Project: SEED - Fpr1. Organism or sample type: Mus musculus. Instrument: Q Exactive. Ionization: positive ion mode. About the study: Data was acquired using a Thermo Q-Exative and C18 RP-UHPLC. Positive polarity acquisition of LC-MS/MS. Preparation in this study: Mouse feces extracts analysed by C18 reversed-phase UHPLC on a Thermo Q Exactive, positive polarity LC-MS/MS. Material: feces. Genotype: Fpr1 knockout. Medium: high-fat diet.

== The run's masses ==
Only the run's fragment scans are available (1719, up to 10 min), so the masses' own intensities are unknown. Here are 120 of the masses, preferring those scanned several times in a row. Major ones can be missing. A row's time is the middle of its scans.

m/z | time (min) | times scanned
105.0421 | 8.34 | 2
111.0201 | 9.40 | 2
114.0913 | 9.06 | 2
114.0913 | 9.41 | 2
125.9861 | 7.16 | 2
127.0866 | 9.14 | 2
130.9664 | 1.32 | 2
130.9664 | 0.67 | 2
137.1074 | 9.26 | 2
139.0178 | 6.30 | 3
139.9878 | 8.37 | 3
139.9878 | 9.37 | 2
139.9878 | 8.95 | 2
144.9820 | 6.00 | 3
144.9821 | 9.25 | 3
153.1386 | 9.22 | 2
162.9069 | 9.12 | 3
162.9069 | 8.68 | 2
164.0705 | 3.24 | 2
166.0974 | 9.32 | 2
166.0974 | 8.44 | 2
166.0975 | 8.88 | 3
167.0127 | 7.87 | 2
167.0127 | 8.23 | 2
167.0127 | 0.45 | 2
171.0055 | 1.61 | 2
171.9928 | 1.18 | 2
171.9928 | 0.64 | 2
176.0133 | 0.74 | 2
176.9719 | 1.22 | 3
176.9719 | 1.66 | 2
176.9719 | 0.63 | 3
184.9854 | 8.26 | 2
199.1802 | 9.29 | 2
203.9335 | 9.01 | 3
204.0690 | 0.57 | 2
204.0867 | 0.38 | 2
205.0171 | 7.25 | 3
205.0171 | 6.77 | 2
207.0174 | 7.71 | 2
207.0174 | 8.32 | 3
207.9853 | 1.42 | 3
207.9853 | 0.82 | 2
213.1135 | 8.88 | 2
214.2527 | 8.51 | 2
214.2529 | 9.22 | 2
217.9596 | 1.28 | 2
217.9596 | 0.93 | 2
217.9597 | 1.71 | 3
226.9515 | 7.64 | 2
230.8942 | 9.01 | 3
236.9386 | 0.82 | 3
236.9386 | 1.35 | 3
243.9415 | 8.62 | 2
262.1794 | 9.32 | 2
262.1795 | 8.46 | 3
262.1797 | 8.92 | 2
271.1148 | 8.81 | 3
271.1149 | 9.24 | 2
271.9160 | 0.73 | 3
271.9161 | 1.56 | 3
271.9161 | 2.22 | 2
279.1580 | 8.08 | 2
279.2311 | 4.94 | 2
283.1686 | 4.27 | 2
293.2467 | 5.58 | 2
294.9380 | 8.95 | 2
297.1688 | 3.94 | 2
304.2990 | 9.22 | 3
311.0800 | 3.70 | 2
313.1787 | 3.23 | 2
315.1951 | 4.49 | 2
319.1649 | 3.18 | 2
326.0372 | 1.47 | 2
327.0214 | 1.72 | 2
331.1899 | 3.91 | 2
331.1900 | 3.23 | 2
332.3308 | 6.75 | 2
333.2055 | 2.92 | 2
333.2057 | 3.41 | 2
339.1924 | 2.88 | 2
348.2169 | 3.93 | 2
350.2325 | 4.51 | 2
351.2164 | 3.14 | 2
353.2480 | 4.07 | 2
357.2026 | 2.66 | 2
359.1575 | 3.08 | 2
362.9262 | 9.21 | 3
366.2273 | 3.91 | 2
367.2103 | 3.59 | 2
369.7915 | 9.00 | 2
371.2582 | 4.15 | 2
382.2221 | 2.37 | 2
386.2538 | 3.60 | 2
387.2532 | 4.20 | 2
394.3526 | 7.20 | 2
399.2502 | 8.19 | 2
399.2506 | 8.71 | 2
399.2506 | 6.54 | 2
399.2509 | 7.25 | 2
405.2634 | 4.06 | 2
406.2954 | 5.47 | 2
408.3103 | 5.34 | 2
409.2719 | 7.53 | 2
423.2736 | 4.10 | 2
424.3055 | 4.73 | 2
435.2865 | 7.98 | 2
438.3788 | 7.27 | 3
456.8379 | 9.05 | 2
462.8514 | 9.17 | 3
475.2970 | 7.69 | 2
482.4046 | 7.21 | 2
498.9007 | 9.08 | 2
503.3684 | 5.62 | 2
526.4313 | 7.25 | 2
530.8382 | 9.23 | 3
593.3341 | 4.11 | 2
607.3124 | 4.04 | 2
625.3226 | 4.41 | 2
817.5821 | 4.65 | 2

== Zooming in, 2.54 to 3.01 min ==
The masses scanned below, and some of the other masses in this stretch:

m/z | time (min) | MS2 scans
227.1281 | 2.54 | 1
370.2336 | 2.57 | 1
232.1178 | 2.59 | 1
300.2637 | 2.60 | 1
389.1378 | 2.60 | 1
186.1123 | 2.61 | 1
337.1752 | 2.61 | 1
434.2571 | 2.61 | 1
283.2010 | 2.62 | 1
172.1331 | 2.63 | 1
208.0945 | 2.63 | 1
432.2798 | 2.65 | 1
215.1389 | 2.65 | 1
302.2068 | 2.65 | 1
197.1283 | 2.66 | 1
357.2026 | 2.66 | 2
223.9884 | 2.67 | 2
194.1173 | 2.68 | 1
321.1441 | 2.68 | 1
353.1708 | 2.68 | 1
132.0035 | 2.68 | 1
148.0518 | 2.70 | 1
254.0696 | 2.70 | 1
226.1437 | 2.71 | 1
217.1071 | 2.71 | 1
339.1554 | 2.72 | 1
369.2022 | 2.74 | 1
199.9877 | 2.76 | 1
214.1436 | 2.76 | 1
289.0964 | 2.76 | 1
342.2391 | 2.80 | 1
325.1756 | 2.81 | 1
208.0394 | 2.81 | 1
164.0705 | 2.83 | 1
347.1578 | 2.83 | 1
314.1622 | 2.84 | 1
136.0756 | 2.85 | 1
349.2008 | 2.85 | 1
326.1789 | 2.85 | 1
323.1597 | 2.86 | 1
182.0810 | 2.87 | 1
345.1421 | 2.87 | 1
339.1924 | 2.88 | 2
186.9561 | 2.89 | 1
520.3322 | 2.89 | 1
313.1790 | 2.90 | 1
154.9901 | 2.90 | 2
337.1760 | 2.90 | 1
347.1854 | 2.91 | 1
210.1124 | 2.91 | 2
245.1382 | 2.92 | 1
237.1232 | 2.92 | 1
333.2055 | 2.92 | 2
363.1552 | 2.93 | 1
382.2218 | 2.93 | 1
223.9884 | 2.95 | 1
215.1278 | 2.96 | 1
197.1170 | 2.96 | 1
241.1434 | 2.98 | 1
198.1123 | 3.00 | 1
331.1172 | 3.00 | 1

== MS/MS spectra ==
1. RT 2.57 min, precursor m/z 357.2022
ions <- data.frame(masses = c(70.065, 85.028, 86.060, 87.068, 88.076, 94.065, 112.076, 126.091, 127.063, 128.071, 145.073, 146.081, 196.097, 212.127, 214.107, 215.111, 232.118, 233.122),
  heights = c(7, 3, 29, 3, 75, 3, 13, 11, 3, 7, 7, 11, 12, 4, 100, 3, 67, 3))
Tentative formulas, best first: C17H29N2O6+ 0.51. If right, neutral C17H28N2O6, [M+H]+. Assuming C17H29N2O6+: assigned ions: 232.118 C10H18NO5+, 214.107 C10H16NO4+, 196.097 C10H14NO3+, 146.081 C6H12NO3+, 128.071 C6H10NO2+, 126.091 C7H12NO+, 112.076 C6H10NO+, 88.076 C4H10NO+, 86.060 C4H8NO+, 70.065 C4H8N+. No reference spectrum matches.

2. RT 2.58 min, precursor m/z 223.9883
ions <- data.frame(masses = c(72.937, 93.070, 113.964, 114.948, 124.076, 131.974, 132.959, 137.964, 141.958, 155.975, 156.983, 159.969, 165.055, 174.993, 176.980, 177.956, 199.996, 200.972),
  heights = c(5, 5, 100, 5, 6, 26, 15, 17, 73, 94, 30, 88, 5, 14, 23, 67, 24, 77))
Reads as inorganic or metal-containing ion. Confidence 0.80.

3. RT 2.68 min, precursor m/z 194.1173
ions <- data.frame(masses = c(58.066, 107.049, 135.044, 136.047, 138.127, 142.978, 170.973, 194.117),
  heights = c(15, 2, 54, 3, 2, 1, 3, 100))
[M]+ of C11H16NO2; a weak lead is (4-carboxyphenyl)methyl-trimethylazanium, C[N+](C)(C)Cc1ccc(C(=O)O)cc1 or something close to it. Confidence 0.52.
Possible structures for C11H16NO2 [M]+ (probability): 0.35 (4-carboxyphenyl)methyl-trimethylazanium, C[N+](C)(C)Cc1ccc(C(=O)O)cc1; 0.06 (3-carboxyphenyl)methyl-trimethylazanium, C[N+](C)(C)Cc1cccc(C(=O)O)c1; 0.59 something else
Fragment ions: 194.117 C11H16NO2+ precursor; 135.044 C8H7O2+; 107.049 C7H7O+; 58.066 C3H8N+

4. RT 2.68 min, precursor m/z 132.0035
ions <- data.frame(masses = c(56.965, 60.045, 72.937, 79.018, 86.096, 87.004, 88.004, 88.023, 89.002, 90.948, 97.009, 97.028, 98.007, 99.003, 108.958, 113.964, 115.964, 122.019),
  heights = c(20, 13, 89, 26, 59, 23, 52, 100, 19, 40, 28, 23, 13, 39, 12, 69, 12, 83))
Formula: undetermined. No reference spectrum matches.

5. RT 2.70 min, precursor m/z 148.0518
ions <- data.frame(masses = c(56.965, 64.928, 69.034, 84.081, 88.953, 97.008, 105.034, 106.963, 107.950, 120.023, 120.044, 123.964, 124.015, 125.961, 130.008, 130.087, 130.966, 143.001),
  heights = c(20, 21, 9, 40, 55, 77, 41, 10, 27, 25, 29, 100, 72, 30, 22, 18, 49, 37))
Small ions: 84.081 C5H10N+, 69.034 C4H5O+. Possible markers: 84.081 (lysine or pipecolate immonium). Formula: undetermined. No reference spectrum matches.

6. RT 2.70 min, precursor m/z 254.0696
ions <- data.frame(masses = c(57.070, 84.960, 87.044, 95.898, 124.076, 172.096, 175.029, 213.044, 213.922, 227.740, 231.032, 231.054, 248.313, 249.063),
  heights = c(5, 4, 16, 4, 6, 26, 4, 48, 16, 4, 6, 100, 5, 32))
Reads as metal adduct ion. A better scan would help confirm this. Confidence 0.72.

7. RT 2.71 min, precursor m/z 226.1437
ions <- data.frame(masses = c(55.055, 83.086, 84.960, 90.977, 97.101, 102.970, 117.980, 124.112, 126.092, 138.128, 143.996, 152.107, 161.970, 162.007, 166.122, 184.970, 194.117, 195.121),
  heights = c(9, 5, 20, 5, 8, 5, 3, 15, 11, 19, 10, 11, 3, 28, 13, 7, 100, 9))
Tentative composition C12H20NO3+. Confidence 0.70.
Fragment ions: 194.117 C11H16NO2+; 166.122 C10H16NO+; 152.107 C9H14NO+; 138.128 C9H16N+; 126.092 C7H12NO+; 124.112 C8H14N+; 97.101 C7H13+; 83.086 C6H11+; 55.055 C4H7+

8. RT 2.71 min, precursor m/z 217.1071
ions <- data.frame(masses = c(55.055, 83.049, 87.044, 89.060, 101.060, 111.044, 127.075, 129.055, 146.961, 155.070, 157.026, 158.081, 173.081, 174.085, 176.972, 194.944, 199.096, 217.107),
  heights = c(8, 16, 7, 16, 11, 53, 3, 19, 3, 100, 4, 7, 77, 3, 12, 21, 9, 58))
Tentatively Lactone G (AA-DEG), O=C1CCCCC(=O)OCCOCCO1 (C10H16O5, [M+H]+). Confidence 0.61.
Possible structures for C10H16O5 [M+H]+ (probability): 0.61 Lactone G (AA-DEG), O=C1CCCCC(=O)OCCOCCO1; 0.39 something else
Fragment ions: 217.107 C10H17O5+ precursor; 199.096 C10H15O4+; 173.081 C8H13O4+; 155.070 C8H11O3+; 129.055 C6H9O3+; 111.044 C6H7O2+; 101.060 C5H9O2+; 89.060 C4H9O2+; 87.044 C4H7O2+; 83.049 C5H7O+; 55.055 C4H7+

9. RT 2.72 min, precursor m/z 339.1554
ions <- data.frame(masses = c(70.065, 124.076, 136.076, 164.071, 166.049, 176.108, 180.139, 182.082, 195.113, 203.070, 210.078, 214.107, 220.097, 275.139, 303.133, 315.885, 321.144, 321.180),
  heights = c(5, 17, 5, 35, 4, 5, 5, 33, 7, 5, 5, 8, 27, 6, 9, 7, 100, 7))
Tentative composition C16H23N2O6+. This ion alone may not settle the call. Confidence 0.84.
Fragment ions: 321.144 C16H21N2O5+; 303.133 C16H19N2O4+; 275.139 C15H19N2O3+; 220.097 C12H14NO3+; 214.107 C10H16NO4+; 203.070 C12H11O3+; 195.113 C10H15N2O2+; 182.082 C9H12NO3+; 180.139 C11H18NO+; 176.108 C11H14NO+; 166.049 C8H8NO3+; 164.071 C9H10NO2+; 136.076 C8H10NO+; 124.076 C7H10NO+; 70.065 C4H8N+

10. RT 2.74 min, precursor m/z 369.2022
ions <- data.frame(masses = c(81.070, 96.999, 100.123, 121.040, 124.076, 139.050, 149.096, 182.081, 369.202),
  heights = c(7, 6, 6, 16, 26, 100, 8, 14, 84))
Tentative formulas, best first: C18H29N2O6+ 0.78. If right, neutral C18H28N2O6, [M+H]+. Assuming C18H29N2O6+: fragments: 182.081 C9H12NO3+, 149.096 C10H13O+, 139.050 C6H7N2O2+, 124.076 C7H10NO+, 121.040 C6H5N2O+, 81.070 C6H9+. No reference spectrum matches.

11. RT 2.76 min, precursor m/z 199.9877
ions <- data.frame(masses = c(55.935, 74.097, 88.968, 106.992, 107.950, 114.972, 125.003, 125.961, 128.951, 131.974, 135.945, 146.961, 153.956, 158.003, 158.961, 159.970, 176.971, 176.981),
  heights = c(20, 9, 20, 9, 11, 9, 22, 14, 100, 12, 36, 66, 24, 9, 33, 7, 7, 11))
Reads as inorganic or metal-containing ion. Confidence 0.80.

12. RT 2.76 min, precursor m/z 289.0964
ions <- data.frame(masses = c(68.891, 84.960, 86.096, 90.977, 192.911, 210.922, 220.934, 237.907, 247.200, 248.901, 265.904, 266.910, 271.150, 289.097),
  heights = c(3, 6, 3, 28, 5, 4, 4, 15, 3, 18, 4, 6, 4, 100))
Tentative composition C18H13N2O2+. The call may need more than this one scan.

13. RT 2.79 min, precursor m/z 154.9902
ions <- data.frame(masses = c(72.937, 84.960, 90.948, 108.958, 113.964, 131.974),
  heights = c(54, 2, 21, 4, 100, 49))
Reads as inorganic or metal-containing ion. Confidence 0.80.

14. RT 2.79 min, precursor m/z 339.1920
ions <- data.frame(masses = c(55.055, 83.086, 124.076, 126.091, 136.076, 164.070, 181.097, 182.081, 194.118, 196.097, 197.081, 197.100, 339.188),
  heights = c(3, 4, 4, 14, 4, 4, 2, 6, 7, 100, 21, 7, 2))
Small ions: 126.091 C7H12NO+. Tentative formulas, best first: C17H27N2O5+ 0.38. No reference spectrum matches.

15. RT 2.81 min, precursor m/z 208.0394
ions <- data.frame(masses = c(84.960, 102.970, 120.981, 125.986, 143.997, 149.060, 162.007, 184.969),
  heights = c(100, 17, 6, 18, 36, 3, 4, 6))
Probably not a sample metabolite as such: calcium adduct ion, CaC7H10N3O2+. Confidence 0.80.

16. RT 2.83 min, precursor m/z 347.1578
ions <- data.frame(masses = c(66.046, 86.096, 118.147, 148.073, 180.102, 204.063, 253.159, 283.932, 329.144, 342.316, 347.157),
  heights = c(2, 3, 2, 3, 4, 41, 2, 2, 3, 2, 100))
Tentative composition C16H24N2NaO5+. This ion alone may not settle the call. Confidence 0.63.
Fragment ions: 347.157 C16H24N2NaO5+ precursor; 204.063 C9H11NNaO3+; 180.102 C10H14NO2+; 148.073 C7H11NNaO+; 86.096 C5H12N+

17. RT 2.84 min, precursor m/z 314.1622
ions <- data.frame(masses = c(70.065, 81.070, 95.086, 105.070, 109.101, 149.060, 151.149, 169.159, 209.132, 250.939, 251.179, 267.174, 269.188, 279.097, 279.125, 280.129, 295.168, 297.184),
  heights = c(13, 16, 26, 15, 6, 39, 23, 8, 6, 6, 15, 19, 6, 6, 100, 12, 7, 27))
Losses from the precursor: H2O + NH3 to 279.125. Small ions: 169.159 C11H21O+, 151.149 C11H19+, 109.101 C8H13+, 105.070 C8H9+, 95.086 C7H11+, 81.070 C6H9+, 70.065 C4H8N+. Formula: undetermined. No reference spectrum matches.

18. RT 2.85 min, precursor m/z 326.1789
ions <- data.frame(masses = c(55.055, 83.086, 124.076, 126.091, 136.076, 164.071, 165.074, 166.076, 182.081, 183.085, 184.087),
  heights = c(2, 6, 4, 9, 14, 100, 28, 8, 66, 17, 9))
Small ions: 136.076 C8H10NO+, 126.091 C7H12NO+, 83.086 C6H11+. Tentative formulas, best first: C17H28NO3S+ 0.18. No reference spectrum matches.

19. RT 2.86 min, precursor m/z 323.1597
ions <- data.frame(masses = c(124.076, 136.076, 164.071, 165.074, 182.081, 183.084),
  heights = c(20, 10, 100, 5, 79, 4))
Tentative composition C16H23N2O5+. Confidence 0.51.
Fragment ions: 182.081 C9H12NO3+; 164.071 C9H10NO2+; 136.076 C8H10NO+; 124.076 C7H10NO+

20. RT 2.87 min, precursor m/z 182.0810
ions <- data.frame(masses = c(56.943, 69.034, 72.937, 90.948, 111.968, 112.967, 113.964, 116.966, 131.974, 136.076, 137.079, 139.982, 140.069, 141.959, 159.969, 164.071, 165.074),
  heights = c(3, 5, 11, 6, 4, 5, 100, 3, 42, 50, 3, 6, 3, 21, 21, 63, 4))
Tentative composition C9H12NO3+. Some main peaks are unassigned, so the spectrum may be mixed.

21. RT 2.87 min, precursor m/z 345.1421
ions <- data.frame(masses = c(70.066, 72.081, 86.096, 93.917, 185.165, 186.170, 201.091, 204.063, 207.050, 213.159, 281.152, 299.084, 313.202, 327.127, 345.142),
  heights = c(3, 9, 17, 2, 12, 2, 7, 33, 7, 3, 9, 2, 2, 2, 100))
Tentative composition C14H17N8O3+. May be an in-source fragment. Confidence 0.83.
Fragment ions: 345.142 C14H17N8O3+ precursor; 204.063 C7H6N7O+; 86.096 C5H12N+; 72.081 C4H10N+; 70.066 C4H8N+

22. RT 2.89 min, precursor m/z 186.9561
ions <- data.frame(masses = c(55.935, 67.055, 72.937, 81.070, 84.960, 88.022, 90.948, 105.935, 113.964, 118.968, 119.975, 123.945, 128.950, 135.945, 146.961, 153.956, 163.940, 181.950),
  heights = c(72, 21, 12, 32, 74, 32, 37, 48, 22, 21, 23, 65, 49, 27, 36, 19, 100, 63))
Reads as inorganic or metal-containing ion. Confidence 0.80.

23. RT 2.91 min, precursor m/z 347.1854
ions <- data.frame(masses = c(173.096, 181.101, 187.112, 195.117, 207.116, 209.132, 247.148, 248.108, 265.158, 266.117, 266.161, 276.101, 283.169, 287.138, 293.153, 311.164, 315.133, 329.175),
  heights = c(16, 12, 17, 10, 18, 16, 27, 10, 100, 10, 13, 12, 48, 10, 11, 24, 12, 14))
Tentative composition C20H27O5+. Confidence 0.88.
Fragment ions: 329.175 C20H25O4+; 311.164 C20H23O3+; 293.153 C20H21O2+; 283.169 C19H23O2+; 265.158 C19H21O+; 247.148 C19H19+; 209.132 C16H17+; 195.117 C15H15+; 187.112 C13H15O+; 181.101 C14H13+; 173.096 C12H13O+

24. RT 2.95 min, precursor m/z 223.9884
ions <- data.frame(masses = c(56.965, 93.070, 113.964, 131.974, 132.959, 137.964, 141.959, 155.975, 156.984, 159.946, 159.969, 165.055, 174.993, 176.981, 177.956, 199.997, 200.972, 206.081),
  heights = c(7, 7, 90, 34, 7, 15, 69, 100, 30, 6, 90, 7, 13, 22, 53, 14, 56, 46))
Reads as inorganic or metal-containing ion. Confidence 0.80.

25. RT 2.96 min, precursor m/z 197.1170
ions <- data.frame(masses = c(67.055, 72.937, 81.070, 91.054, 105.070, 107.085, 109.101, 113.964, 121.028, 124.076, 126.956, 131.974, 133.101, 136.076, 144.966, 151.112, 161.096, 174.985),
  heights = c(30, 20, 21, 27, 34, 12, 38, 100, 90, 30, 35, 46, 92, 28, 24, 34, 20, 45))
Ion C11H17O3+, likely [M+H]+ of C11H16O3; structure open.

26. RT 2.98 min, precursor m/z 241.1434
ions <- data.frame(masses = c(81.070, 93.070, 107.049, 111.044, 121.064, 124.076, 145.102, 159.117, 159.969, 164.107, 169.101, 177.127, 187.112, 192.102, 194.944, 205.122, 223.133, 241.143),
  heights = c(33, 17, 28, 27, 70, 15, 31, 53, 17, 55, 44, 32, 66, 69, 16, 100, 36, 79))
Ion C13H21O4+, likely [M+H]+ of C13H20O4; structure open. Confidence 0.75.
Fragment ions: 241.143 C13H21O4+ precursor; 223.133 C13H19O3+; 205.122 C13H17O2+; 187.112 C13H15O+; 177.127 C12H17O+; 169.101 C13H13+; 159.117 C12H15+; 145.102 C11H13+; 121.064 C8H9O+; 111.044 C6H7O2+; 107.049 C7H7O+; 93.070 C7H9+; 81.070 C6H9+

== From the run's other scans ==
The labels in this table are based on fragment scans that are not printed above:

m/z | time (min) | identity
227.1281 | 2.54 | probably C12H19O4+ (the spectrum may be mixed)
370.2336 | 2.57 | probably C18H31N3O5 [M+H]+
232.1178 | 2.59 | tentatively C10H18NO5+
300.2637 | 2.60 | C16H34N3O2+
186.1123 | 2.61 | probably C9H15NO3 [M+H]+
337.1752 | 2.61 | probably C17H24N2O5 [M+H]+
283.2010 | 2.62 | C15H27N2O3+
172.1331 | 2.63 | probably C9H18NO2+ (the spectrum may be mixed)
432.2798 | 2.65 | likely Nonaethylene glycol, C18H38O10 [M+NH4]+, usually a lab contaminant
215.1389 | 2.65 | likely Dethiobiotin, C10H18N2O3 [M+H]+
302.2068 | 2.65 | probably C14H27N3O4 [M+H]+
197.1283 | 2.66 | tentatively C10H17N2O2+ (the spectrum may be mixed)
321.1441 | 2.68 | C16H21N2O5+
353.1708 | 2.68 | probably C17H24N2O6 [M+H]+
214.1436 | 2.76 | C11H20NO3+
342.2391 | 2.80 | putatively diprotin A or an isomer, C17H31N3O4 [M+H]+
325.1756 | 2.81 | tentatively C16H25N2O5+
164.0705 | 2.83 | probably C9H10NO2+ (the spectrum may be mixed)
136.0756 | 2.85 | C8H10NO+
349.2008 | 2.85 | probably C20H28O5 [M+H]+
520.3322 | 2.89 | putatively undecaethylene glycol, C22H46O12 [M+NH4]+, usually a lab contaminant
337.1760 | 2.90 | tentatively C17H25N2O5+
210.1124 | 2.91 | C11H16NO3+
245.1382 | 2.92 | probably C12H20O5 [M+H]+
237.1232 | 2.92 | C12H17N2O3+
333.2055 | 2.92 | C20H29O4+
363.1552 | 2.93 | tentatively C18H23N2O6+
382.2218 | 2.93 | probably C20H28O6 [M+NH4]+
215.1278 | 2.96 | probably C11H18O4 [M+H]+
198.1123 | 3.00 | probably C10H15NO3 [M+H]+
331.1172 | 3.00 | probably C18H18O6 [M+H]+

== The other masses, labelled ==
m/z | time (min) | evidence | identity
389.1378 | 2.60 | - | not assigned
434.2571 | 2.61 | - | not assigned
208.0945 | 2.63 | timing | probably [M+Na]+ of the molecule that gives 186.1123 (C9H15NO3)
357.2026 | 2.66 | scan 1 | not assigned
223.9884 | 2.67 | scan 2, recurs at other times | probably an inorganic or metal-containing ion (perhaps background, or a peak's tail)
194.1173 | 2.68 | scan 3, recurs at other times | tentatively (4-carboxyphenyl)methyl-trimethylazanium or an isomer, C11H16NO2 [M]+, usually a lab contaminant (perhaps background, or a peak's tail)
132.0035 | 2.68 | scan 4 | not assigned
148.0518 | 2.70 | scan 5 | not assigned
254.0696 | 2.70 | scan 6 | probably a metal adduct ion
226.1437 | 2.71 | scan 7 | tentatively C12H20NO3+
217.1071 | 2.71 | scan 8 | tentatively Lactone G (AA-DEG), C10H16O5 [M+H]+, usually a lab contaminant
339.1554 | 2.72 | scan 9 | tentatively C16H23N2O6+
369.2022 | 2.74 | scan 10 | not assigned
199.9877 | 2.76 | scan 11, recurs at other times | probably an inorganic or metal-containing ion (perhaps background, or a peak's tail)
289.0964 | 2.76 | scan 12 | tentatively C18H13N2O2+
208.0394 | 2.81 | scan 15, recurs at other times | probably a calcium adduct ion (perhaps background, or a peak's tail)
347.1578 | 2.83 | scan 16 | tentatively C16H24N2NaO5+
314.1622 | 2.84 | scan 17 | not assigned
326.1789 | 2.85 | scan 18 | not assigned
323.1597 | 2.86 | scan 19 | tentatively C16H23N2O5+
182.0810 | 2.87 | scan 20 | tentatively C9H12NO3+ (the spectrum may be mixed)
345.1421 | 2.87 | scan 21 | tentatively C14H17N8O3+
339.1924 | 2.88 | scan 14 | not assigned
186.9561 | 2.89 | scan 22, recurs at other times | probably an inorganic or metal-containing ion (perhaps background, or a peak's tail)
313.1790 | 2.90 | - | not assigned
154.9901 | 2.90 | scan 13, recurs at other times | probably an inorganic or metal-containing ion (perhaps background, or a peak's tail)
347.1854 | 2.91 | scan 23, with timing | probably [M+H-H2O]+ of the molecule that gives 382.2218 (C20H28O6)
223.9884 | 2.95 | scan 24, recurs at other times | probably an inorganic or metal-containing ion (perhaps background, or a peak's tail)
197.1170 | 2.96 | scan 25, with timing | probably [M+H-H2O]+ of the molecule that gives 215.1278 (C11H18O4)
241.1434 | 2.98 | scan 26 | probably C13H20O4 [M+H]+

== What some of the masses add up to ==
- At 2.61 min, 2 masses probably come from one molecule, C9H15NO3: 186.1123 [M+H]+ and 208.0945 [M+Na]+.
- At 2.93 min, 2 masses probably come from one molecule, C20H28O6: 382.2218 [M+NH4]+ and 347.1854 [M+H-H2O]+.
- At 2.96 min, 2 masses probably come from one molecule, C11H18O4: 215.1278 [M+H]+ and 197.1170 [M+H-H2O]+.